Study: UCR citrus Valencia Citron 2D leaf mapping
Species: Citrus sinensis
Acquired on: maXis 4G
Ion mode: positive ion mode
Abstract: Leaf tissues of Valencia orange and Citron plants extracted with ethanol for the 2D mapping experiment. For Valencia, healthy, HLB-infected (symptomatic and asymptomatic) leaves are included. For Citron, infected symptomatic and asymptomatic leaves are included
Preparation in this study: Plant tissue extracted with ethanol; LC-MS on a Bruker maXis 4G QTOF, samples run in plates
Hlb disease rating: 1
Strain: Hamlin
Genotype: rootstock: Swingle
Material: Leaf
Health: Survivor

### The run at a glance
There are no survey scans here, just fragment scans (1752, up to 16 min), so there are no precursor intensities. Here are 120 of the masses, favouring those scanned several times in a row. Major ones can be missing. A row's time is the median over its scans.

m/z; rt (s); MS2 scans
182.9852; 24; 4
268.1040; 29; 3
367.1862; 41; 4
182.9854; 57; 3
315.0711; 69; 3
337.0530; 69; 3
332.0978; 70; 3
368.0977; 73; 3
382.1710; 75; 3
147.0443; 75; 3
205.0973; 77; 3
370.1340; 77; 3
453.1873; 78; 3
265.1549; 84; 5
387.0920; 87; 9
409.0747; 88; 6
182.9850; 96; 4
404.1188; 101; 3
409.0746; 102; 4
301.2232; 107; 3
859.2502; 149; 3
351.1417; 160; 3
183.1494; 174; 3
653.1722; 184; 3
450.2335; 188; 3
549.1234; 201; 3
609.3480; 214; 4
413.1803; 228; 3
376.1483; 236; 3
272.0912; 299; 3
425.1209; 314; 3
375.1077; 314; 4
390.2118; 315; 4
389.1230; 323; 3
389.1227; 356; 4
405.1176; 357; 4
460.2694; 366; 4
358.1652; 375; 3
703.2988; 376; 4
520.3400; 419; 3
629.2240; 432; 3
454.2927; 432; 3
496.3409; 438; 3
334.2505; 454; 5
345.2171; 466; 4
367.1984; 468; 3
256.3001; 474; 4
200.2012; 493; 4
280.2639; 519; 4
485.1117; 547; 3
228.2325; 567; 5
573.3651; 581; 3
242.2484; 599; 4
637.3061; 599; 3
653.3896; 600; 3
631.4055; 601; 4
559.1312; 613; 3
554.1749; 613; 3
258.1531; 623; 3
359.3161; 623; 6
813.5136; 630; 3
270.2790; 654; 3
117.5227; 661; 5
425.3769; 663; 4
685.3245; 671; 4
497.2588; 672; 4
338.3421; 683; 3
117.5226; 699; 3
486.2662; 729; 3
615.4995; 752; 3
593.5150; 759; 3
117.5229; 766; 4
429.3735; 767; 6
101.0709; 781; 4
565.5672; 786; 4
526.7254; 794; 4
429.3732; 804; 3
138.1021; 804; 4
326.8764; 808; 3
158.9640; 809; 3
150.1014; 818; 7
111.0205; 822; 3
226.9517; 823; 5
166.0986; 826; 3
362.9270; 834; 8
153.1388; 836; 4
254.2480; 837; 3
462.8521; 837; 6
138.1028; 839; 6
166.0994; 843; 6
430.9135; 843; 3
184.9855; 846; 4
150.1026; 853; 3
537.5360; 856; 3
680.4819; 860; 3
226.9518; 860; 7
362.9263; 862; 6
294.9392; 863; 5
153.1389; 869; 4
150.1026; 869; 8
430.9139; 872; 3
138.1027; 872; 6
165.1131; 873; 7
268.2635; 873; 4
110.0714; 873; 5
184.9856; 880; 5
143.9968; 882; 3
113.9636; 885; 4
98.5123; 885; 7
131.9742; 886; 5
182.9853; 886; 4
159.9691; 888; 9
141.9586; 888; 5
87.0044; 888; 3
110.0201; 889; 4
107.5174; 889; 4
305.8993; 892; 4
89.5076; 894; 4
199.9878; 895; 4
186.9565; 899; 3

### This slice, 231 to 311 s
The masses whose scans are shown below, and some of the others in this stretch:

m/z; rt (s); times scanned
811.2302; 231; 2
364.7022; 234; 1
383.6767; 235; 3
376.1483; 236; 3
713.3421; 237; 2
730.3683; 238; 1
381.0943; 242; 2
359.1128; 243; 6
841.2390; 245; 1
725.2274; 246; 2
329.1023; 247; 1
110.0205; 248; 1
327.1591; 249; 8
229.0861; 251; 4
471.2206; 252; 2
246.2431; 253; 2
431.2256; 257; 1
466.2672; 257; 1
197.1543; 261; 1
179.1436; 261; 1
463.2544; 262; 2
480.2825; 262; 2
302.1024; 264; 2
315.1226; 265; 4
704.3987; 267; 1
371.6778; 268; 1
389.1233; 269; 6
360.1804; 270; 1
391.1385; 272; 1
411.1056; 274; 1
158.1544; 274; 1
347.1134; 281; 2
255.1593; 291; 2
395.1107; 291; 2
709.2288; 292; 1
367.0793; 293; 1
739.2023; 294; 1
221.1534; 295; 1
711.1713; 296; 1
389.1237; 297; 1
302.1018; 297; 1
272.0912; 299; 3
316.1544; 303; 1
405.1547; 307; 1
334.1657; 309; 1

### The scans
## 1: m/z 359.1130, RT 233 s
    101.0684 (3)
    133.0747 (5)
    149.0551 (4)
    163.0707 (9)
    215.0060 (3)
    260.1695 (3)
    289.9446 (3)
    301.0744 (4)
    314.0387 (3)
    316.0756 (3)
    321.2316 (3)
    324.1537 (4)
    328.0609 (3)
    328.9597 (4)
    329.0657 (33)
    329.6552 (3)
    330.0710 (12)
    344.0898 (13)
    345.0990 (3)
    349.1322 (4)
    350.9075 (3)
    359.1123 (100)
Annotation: Best ion formula, uncertain: C19H19O7+.
Annotated peaks:
  329.0657 C17H13O7+ (loss of C2H6)
  345.0990 C18H17O7+ (loss of CH2)
  359.1123 C19H19O7+ precursor

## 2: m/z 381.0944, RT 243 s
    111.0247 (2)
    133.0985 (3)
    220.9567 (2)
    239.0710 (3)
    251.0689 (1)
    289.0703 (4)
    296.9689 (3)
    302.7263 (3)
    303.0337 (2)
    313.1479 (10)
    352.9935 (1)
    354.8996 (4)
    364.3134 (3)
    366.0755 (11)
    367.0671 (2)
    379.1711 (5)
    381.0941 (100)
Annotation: Best ion formula, uncertain: C19H18NaO7+. This scan alone may not settle the call.

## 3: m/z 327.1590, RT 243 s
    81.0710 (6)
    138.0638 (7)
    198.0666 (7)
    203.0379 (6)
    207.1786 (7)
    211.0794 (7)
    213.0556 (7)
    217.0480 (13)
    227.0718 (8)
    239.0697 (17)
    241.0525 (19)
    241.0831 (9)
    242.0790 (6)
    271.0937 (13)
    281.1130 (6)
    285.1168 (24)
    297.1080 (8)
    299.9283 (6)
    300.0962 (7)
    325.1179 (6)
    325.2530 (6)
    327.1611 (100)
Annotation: C20H23O4+; most likely C20H22O4 as [M+H]+. No structure assigned.

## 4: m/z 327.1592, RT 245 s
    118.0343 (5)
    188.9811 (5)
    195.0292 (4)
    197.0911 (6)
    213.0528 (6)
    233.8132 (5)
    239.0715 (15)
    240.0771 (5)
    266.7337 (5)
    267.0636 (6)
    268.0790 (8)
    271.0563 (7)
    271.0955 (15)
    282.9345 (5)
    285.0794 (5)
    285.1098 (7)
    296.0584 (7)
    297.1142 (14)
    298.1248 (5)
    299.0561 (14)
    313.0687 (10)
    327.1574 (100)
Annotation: Best ion formula, uncertain: C20H23O4+.

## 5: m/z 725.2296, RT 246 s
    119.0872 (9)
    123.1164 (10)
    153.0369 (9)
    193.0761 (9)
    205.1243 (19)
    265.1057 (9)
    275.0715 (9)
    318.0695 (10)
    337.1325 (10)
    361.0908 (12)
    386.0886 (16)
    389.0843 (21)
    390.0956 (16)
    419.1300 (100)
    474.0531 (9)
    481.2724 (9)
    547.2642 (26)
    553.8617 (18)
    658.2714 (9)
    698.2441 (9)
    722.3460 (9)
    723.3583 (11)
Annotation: Best ion formula, uncertain: C33H41O18+.
Possible structures for C33H40O18 [M+H]+ (probability):
  Natsudaidain 3-(4-O-3-hydroxy-3-methylglutaroylglucoside), COc1ccc(-c2oc3c(OC)c(OC)c(OC)c(OC)c3c(=O)c2OC2OC(CO)C(OC(=O)CC(C)(O)CC(=O)O)C(O)C2O)cc1OC (15%)
  COc1ccc(-c2oc3c(OC)c(OC)c(OC)c(OC)c3c(=O)c2OC2OC(COC(=O)CC(C)(O)CC(=O)O)C(O)C(O)C2O)cc1OC (4%)
  not listed (81%)
Annotated peaks:
  123.1164 C9H15+
  265.1057 C14H17O5+
  275.0715 C18H11O3+
  361.0908 C18H17O8+
  389.0843 C19H17O9+
  419.1300 C21H23O9+

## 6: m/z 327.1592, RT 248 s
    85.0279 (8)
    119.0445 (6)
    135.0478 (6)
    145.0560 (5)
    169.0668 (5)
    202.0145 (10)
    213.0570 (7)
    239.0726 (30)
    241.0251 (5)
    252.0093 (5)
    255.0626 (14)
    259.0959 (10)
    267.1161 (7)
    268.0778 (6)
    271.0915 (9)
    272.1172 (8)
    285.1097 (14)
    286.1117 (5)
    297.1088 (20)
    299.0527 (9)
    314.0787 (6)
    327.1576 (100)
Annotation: C20H23O4+; most likely C20H22O4 as [M+H]+. No structure assigned.

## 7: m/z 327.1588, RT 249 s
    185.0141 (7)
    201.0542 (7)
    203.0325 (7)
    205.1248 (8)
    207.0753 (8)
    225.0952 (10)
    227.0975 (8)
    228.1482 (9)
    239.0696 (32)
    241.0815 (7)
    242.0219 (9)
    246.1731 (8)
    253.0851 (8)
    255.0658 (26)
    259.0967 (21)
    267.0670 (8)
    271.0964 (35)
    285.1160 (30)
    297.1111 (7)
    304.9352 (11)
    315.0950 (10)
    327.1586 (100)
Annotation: C20H23O4+; most likely C20H22O4 as [M+H]+. No structure assigned.

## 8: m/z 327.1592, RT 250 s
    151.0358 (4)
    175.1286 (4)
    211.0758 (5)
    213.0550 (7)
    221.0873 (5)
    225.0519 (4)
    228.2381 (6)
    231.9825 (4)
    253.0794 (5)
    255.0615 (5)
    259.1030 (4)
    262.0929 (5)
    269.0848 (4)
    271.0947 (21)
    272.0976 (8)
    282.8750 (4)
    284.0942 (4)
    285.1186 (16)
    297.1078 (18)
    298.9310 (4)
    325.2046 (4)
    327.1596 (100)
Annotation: C20H23O4+; most likely C20H22O4 as [M+H]+. No structure assigned.

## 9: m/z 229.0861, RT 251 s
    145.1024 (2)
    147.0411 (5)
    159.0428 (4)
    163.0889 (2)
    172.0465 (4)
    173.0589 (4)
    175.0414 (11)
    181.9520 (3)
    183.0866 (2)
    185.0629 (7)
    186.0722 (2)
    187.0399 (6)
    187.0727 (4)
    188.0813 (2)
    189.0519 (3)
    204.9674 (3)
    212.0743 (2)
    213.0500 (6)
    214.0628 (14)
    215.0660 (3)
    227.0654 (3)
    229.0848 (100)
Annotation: C14H13O3+; most likely C14H12O3 as [M+H]+. No structure assigned.

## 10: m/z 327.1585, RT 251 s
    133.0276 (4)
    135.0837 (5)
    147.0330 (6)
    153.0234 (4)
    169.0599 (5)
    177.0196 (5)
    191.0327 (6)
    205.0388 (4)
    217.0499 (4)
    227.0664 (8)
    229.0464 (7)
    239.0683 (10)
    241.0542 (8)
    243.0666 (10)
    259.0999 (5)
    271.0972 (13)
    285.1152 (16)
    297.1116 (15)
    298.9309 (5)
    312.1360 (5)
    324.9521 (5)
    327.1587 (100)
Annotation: C20H23O4+; most likely C20H22O4 as [M+H]+. No structure assigned.

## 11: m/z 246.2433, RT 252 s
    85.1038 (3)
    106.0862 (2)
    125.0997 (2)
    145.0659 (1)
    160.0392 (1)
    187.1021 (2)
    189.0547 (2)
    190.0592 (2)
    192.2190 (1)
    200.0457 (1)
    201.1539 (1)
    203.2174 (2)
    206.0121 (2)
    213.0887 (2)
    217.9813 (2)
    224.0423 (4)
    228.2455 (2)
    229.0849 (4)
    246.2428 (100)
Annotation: Best ion formula, uncertain: C14H32NO2+. This scan alone may not settle the call.

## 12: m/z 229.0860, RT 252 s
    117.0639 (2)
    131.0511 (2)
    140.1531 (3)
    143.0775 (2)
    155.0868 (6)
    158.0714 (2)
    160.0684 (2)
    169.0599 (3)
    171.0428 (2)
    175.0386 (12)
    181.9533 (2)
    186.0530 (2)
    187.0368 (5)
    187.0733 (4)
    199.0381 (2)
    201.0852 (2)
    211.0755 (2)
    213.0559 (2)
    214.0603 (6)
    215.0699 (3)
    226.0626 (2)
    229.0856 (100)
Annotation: C14H13O3+; most likely C14H12O3 as [M+H]+. No structure assigned.

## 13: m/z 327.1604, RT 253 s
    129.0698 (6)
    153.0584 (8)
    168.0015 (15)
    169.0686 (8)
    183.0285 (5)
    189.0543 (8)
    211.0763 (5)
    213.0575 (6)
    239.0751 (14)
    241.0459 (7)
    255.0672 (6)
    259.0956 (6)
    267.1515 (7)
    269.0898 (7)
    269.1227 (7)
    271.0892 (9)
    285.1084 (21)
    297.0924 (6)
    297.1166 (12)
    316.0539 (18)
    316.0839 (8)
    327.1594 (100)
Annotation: Best ion formula, uncertain: C20H23O4+. This scan alone may not settle the call.

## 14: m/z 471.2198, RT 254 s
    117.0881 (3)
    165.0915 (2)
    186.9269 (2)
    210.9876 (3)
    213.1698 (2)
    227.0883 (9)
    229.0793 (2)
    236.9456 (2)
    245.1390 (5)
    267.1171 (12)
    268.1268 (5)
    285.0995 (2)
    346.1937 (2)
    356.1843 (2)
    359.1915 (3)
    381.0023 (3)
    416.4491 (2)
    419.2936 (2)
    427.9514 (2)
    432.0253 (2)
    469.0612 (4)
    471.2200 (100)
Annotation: Composition C21H36NaO10+; not identified further. This scan alone may not settle the call.

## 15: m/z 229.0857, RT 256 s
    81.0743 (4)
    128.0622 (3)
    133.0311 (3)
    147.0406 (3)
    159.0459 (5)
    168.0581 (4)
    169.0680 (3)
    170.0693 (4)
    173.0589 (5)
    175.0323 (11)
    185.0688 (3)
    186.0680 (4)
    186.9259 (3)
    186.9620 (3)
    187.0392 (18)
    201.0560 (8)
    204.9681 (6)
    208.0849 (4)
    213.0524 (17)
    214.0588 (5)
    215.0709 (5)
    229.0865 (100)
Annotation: Composition C14H13O3+; not identified further.

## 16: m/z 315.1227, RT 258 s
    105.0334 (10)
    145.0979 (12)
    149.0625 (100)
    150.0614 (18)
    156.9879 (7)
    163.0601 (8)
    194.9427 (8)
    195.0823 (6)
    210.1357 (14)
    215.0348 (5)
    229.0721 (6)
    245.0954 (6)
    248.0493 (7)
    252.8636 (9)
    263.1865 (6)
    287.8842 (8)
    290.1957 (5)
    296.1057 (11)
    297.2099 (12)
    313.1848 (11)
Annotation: Best ion formula, uncertain: C18H19O5+. Much of the strong signal is not assigned to this ion.

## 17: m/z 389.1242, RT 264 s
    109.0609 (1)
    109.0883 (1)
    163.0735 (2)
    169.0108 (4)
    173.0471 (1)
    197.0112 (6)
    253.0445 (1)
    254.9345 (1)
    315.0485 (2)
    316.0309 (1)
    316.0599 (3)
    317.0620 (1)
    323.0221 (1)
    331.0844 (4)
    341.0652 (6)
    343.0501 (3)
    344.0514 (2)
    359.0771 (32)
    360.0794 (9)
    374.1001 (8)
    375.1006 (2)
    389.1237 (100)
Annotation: C20H21O8+; most likely C20H20O8 as [M+H]+. No structure assigned. Class: Flavonoids. This scan alone may not settle the call.
Annotated peaks:
  315.0485 C16H11O7+ (loss of C4H10O)
  341.0652 C18H13O7+
  359.0771 C18H15O8+ (loss of C2H6)
  389.1237 C20H21O8+ precursor

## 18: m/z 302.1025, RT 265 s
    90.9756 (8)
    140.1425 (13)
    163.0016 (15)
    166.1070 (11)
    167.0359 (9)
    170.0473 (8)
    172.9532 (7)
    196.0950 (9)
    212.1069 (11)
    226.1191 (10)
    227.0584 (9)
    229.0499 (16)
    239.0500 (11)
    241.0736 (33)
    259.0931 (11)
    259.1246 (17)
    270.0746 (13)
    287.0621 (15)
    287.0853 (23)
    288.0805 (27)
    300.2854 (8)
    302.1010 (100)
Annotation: Composition C16H16NO5+; not identified further. This scan alone may not settle the call.

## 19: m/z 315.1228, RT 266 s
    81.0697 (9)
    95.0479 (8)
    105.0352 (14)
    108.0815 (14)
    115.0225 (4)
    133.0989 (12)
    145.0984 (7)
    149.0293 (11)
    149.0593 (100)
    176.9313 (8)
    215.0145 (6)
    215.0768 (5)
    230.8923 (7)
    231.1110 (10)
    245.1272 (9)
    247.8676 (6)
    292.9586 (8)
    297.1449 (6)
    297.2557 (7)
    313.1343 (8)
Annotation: [M+H]+ of C18H18O5; best candidate, uncertain: Diethylene glycol dibenzoate, O=C(OCCOCCOC(=O)c1ccccc1)c1ccccc1. This scan alone may not settle the call.
Possible structures for C18H18O5 [M+H]+ (probability):
  Diethylene glycol dibenzoate, O=C(OCCOCCOC(=O)c1ccccc1)c1ccccc1 (53%)
  3,9,10-trimethoxypterocarpan, COc1ccc2c(c1)OCC1c3ccc(OC)c(OC)c3OC21 (3%)
  not listed (44%)
Annotated peaks:
  81.0697 C6H9+
  95.0479 C6H7O+
  149.0593 C9H9O2+

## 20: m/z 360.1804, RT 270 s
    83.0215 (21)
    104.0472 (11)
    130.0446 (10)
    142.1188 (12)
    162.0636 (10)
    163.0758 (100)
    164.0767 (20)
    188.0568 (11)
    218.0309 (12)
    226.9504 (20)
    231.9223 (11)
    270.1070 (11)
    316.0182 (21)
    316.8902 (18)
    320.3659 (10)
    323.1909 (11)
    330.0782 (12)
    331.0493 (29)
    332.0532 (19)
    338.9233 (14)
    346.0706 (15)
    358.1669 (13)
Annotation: Best ion formula, uncertain: C20H26NO5+. Much of the strong signal is not assigned to this ion.

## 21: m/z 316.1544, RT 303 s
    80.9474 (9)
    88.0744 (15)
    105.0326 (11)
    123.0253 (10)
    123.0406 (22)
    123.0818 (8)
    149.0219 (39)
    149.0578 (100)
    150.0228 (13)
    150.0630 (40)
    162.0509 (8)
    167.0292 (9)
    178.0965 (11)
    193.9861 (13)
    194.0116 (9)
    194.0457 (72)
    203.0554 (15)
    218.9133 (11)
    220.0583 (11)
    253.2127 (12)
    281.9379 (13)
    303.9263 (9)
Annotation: Best ion formula, uncertain: C18H22NO4+. Much of the strong signal is not assigned to this ion.

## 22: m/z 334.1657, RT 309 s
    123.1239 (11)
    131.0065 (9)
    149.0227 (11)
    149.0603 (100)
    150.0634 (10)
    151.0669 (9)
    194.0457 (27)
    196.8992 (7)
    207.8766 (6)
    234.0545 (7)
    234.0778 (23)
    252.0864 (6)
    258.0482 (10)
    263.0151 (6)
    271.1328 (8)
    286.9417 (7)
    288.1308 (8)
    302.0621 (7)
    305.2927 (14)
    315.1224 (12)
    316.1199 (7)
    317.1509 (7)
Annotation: C18H24NO5+; most likely C18H23NO5 as [M+H]+. No structure assigned.
Annotated peaks:
  149.0227 C8H5O3+
  149.0603 C9H9O2+
  194.0457 C9H8NO4+
  234.0778 C12H12NO4+
  252.0864 C12H14NO5+ (loss of C6H10)
  271.1328 C17H19O3+ (loss of CH5NO2)

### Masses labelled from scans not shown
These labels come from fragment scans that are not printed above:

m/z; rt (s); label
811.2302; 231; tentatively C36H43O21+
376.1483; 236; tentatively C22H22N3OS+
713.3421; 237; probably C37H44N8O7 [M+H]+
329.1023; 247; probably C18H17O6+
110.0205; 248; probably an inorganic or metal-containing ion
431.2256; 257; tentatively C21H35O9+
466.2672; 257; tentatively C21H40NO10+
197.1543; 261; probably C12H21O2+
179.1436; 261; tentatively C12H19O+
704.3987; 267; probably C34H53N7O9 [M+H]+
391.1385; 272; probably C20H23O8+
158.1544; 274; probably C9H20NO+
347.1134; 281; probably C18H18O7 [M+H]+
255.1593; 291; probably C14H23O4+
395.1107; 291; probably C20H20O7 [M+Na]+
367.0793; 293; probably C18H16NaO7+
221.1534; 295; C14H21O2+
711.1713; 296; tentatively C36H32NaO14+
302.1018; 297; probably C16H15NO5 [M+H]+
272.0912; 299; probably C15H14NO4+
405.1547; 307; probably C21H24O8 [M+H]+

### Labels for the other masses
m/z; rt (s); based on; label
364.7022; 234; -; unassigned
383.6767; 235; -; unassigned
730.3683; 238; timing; probably [M+NH4]+ of the molecule that gives 713.3421 (C37H44N8O7)
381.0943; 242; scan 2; tentatively C19H18NaO7+
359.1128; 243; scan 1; tentatively C19H19O7+
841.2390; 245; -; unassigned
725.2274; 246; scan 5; tentatively C33H41O18+
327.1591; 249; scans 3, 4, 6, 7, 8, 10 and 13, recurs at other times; probably C20H22O4 [M+H]+ (perhaps background, or a peak's tail)
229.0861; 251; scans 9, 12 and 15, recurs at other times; probably C14H12O3 [M+H]+ (perhaps background, or a peak's tail)
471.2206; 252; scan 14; probably C21H36NaO10+
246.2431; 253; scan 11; tentatively C14H32NO2+
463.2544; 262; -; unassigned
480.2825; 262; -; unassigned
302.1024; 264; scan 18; probably C16H16NO5+
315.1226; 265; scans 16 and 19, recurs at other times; tentatively Diethylene glycol dibenzoate, C18H18O5 [M+H]+, usually a lab contaminant (perhaps background, or a peak's tail)
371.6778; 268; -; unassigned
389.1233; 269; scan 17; probably C20H20O8 [M+H]+
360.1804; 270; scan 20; tentatively C20H26NO5+ (the spectrum may be mixed)
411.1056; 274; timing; probably [M+Na]+ of the molecule that gives 389.1233 (C20H20O8)
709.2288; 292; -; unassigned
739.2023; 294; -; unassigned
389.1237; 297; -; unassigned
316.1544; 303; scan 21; tentatively C18H22NO4+ (the spectrum may be mixed)
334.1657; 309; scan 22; probably C18H23NO5 [M+H]+

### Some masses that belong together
- At 237 s, 2 masses probably come from one molecule, C37H44N8O7: 713.3421 [M+H]+ and 730.3683 [M+NH4]+.
- At 269 s, 2 masses probably come from one molecule, C20H20O8: 389.1233 [M+H]+ and 411.1056 [M+Na]+.